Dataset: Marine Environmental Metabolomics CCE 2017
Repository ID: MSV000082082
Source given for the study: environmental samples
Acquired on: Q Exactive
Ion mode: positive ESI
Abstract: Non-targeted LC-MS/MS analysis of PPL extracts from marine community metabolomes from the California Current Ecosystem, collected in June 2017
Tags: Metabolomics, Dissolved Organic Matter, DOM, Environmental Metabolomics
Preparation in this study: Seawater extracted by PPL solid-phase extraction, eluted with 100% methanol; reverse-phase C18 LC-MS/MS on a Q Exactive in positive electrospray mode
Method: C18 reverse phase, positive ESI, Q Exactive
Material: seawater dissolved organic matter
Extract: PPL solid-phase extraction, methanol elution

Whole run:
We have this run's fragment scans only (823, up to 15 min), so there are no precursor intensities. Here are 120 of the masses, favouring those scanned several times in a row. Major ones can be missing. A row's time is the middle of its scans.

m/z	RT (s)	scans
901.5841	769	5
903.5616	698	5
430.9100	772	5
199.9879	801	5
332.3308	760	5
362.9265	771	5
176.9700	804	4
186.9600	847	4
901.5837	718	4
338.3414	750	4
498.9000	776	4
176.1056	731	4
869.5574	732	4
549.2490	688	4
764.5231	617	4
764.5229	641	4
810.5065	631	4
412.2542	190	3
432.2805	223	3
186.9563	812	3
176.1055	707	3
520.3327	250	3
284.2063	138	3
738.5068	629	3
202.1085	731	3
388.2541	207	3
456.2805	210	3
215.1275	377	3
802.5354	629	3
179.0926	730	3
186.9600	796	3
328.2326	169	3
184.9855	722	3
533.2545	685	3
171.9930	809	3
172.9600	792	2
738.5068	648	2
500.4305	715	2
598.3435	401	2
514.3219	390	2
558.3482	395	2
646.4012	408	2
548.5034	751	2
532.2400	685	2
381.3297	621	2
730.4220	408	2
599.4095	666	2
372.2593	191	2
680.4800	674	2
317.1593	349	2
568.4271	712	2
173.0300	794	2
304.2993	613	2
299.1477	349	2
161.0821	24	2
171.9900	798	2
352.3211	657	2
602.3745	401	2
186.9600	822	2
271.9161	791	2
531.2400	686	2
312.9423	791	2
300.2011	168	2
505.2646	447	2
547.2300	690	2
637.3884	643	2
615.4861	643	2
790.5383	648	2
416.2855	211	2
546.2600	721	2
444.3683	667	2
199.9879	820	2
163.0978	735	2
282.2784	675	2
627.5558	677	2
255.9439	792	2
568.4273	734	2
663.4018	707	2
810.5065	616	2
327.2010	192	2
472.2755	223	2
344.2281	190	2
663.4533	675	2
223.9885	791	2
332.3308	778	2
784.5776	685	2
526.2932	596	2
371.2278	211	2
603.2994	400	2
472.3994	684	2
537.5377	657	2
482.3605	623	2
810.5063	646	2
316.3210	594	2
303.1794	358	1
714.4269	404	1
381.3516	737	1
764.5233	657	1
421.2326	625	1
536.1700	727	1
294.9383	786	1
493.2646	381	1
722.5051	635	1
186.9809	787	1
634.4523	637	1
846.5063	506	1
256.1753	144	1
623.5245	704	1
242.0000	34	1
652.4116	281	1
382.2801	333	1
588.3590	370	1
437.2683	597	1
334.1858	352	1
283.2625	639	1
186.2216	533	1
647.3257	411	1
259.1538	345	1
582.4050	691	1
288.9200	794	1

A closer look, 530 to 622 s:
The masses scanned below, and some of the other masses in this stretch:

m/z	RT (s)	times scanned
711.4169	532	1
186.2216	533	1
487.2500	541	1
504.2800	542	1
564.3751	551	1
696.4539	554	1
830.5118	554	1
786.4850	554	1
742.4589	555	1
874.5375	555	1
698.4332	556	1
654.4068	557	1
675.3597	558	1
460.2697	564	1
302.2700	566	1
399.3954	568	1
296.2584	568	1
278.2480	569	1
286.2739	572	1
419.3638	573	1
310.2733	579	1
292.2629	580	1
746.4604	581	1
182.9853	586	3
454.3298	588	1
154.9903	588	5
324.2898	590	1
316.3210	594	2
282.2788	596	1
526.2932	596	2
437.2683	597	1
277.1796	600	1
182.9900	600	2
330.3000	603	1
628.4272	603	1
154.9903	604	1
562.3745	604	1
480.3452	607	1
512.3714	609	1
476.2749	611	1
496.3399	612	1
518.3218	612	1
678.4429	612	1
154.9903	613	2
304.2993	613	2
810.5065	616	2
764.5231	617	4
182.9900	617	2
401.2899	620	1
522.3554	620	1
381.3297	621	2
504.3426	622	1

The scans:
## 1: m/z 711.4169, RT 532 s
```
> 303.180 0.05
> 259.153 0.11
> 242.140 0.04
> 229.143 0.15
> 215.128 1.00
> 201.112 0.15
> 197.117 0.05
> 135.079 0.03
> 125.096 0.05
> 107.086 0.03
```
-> Ion formula probably C34H63O15+. Another ion of the same compound would help confirm this. Confidence 0.62.

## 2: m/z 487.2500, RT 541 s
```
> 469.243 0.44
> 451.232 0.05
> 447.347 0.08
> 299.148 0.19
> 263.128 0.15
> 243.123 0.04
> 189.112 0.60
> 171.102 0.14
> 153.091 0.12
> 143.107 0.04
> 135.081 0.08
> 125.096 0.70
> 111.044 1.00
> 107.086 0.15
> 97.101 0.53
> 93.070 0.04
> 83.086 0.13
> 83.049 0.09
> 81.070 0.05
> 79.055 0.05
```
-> Ranked ion formulas (unconfirmed): C22H40NaO10+, score 0.56. If right, neutral C22H40O10, [M+Na]+. If C22H40NaO10+: assigned product ions: 189.112 C9H17O4+, 125.096 C8H13O+, 111.044 C6H7O2+, 97.101 C7H13+.

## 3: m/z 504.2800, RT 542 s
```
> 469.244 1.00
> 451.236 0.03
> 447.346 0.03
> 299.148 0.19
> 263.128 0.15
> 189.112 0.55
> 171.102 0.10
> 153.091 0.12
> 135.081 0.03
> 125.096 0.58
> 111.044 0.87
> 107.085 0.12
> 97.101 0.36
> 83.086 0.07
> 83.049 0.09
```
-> Ranked ion formulas (unconfirmed): C24H42NO10+, score 0.84. If right, neutral C24H38O10, [M+NH4]+. If C24H42NO10+: assigned product ions: 469.244 C24H37O9+, 125.096 C8H13O+, 111.044 C6H7O2+. Mass differences fit H2O + NH3 to 469.244.

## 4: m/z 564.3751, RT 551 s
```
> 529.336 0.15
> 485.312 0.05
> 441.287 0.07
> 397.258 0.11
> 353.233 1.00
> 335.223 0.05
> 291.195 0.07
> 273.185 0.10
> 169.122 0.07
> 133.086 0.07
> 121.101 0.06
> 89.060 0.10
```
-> By mass alone: 169.122 C10H17O2+, 133.086 C6H13O3+, 121.101 C9H13+, 89.060 C4H9O2+.

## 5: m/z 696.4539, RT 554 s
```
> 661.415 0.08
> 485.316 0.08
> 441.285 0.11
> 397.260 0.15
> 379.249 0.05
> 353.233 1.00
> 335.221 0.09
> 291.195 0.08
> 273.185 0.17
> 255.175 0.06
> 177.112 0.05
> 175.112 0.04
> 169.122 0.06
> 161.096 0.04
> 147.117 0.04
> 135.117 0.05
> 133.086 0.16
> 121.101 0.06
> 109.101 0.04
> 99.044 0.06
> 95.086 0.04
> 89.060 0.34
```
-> By mass alone: 169.122 C10H17O2+, 133.086 C6H13O3+, 121.101 C9H13+, 99.044 C5H7O2+, 89.060 C4H9O2+.

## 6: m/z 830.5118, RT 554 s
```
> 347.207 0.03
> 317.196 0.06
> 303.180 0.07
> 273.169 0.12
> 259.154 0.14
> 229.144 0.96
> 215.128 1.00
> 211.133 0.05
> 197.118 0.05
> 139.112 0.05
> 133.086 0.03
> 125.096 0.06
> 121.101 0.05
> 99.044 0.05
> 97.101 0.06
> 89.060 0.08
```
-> By mass alone: 125.096 C8H13O+, 97.101 C7H13+, 89.060 C4H9O2+.

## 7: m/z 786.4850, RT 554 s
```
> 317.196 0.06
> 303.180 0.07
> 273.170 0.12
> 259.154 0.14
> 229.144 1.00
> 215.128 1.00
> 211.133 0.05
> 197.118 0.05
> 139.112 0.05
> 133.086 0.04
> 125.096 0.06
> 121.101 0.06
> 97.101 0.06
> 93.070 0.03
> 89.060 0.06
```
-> By mass alone: 139.112 C9H15O+, 125.096 C8H13O+, 121.101 C9H13+, 97.101 C7H13+, 89.060 C4H9O2+.

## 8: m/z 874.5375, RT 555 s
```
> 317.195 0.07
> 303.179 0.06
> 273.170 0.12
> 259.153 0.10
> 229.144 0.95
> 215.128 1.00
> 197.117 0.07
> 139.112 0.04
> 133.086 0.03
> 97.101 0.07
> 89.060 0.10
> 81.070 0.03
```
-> By mass alone: 97.101 C7H13+, 89.060 C4H9O2+.

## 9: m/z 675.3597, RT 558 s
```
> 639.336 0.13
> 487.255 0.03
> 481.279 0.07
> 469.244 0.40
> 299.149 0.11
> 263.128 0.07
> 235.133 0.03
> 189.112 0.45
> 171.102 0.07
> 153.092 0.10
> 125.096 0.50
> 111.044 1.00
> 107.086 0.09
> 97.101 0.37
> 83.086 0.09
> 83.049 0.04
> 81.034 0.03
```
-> Assigned product ions: 125.096 C8H13O+, 111.044 C6H7O2+. Likely formula C33H54O14 ([M+H]+, ion C33H55O14+). Confidence 0.83.

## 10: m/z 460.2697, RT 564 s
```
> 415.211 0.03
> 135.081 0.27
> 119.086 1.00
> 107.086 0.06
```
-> Ion formula probably C26H38NO6+. Another ion of the same compound would help confirm this. Confidence 0.53.

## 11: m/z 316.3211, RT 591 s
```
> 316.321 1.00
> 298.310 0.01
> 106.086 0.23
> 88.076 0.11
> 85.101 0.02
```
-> Composition C19H42NO2+; not identified further. Confidence 1.00.

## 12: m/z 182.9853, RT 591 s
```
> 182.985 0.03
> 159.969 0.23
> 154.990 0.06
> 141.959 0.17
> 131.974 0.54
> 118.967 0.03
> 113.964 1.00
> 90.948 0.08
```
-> Reads as inorganic or metal-containing ion. Confidence 0.80.

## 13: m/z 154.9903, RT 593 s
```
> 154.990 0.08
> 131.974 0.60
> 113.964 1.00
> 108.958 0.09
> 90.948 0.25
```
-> Reads as inorganic or metal-containing ion. Confidence 0.80.

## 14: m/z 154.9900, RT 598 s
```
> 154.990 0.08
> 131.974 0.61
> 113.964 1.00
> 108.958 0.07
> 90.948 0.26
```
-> Reads as inorganic or metal-containing ion. Confidence 0.80.

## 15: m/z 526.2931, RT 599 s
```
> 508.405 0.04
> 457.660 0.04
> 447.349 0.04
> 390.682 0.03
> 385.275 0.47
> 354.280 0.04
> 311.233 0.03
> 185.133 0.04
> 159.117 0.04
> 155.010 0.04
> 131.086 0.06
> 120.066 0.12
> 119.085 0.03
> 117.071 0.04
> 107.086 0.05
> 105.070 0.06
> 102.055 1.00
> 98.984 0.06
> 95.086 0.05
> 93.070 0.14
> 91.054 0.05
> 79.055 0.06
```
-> Assigned ions: 385.275 C25H37O3+, 120.066 C4H10NO3+, 102.055 C4H8NO2+, 98.984 H4O4P+, 93.070 C7H9+, 79.055 C6H7+. Level 3: LPE 22:6 | C27H44NO7P | [M+H]+. The chain is known only by its carbons and double bonds.

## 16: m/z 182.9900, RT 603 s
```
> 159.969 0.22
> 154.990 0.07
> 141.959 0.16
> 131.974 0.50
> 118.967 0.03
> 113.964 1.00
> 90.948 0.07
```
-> Reads as inorganic or metal-containing ion. Confidence 0.80.

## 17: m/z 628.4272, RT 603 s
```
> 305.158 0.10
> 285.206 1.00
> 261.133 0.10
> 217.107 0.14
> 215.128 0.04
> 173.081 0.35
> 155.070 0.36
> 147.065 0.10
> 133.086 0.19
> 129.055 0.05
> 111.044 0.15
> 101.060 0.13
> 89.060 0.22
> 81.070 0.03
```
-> By mass alone: 155.070 C8H11O3+, 133.086 C6H13O3+, 111.044 C6H7O2+, 101.060 C5H9O2+, 89.060 C4H9O2+.

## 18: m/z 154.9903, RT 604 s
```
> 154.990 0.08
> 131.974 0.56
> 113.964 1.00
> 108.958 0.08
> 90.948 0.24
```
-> Reads as inorganic or metal-containing ion. Confidence 0.80.

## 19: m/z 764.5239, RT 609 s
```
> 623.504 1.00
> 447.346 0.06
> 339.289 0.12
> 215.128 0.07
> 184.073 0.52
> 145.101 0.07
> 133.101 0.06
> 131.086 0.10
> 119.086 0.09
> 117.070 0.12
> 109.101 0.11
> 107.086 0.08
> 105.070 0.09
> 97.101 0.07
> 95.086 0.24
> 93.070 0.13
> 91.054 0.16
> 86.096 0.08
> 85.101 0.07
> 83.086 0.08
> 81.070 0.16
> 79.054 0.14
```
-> Composition C43H75NO8P+; not identified further. Confidence 1.00. Class: Glycerophospholipids.

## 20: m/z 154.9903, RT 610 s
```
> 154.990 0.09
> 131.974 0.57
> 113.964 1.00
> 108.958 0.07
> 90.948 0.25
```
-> Reads as inorganic or metal-containing ion. Confidence 0.80.

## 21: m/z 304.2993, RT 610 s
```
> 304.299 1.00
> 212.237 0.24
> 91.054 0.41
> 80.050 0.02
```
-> Peaks explained: 212.237 C14H30N+, 91.054 C7H7+, 80.050 C5H6N+. Composition C21H38N+; not identified further. Confidence 1.00. Class: Benzene and substituted derivatives.

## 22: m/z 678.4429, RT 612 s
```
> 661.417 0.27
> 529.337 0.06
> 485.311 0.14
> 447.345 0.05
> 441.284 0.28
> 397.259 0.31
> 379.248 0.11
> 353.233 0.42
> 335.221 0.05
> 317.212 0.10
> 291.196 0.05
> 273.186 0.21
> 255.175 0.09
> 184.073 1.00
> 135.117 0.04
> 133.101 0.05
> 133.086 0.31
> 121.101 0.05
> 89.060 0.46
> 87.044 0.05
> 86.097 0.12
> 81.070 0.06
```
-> Mass differences fit NH3 to 661.417. By mass alone: 133.101 C10H13+, 133.086 C6H13O3+, 89.060 C4H9O2+, 86.097 C5H12N+, 81.070 C6H9+.

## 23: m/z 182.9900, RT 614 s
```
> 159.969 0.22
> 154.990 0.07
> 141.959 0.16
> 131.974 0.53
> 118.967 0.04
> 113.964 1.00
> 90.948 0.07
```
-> Reads as inorganic or metal-containing ion. Confidence 0.80.

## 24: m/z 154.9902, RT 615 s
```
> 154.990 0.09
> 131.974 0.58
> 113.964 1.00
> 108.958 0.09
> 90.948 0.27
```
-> Reads as inorganic or metal-containing ion. Confidence 0.80.

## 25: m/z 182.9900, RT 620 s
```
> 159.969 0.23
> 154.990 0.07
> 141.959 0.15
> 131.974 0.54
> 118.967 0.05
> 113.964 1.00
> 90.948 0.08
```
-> Reads as inorganic or metal-containing ion. Confidence 0.80.

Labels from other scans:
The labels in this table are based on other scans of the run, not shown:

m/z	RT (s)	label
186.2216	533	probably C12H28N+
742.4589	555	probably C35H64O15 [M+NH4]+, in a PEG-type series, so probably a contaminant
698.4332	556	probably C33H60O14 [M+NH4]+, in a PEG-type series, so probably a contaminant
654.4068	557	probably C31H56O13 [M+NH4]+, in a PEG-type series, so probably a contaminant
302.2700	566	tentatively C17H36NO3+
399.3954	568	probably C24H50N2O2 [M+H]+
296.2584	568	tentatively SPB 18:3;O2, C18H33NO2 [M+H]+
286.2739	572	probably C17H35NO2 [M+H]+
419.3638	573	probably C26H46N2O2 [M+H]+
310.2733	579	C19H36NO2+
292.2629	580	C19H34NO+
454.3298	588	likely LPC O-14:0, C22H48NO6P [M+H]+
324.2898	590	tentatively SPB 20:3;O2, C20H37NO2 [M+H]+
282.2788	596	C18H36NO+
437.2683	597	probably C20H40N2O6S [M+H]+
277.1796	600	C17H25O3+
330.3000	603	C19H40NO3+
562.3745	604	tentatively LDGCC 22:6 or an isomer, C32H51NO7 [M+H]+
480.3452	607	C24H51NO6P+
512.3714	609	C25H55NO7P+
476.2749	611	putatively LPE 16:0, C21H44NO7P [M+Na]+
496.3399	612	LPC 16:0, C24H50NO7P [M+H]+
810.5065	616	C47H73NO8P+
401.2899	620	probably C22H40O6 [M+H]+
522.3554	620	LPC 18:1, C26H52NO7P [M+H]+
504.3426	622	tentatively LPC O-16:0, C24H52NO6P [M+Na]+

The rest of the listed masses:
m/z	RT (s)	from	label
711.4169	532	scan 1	tentatively C34H63O15+
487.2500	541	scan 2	not assigned
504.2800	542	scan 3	not assigned
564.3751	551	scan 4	not assigned
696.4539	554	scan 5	not assigned
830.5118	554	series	probably an ethoxylated polymer, in a series 44.026 Da apart in neutral mass
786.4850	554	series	probably an ethoxylated polymer, in a series 44.026 Da apart in neutral mass
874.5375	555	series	probably an ethoxylated polymer, in a series 44.026 Da apart in neutral mass
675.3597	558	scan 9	probably C33H54O14 [M+H]+
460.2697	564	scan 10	tentatively C26H38NO6+
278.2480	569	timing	probably [M+H-H2O]+ of the molecule that gives 296.2584 (tentatively SPB 18:3;O2)
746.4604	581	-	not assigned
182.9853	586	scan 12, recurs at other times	probably an inorganic or metal-containing ion (perhaps background, or a peak's tail)
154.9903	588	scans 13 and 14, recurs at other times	probably an inorganic or metal-containing ion (perhaps background, or a peak's tail)
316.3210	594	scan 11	C19H42NO2+
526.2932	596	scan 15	LPE 22:6, C27H44NO7P [M+H]+
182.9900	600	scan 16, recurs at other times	probably an inorganic or metal-containing ion (perhaps background, or a peak's tail)
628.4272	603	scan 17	not assigned
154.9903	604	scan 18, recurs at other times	probably an inorganic or metal-containing ion (perhaps background, or a peak's tail)
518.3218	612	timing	probably [M+Na]+ of the molecule that gives 496.3399 (LPC 16:0)
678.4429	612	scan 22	not assigned
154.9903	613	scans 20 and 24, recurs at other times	probably an inorganic or metal-containing ion (perhaps background, or a peak's tail)
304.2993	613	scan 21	C21H38N+
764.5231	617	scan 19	C43H75NO8P+
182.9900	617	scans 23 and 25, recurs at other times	probably an inorganic or metal-containing ion (perhaps background, or a peak's tail)
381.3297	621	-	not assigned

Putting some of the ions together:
- At 568 s, 2 masses probably come from one molecule, tentatively SPB 18:3;O2 (C18H33NO2): 296.2584 [M+H]+ and 278.2480 [M+H-H2O]+.
- At 612 s, 2 masses probably come from one molecule, LPC 16:0 (C24H50NO7P): 496.3399 [M+H]+ and 518.3218 [M+Na]+.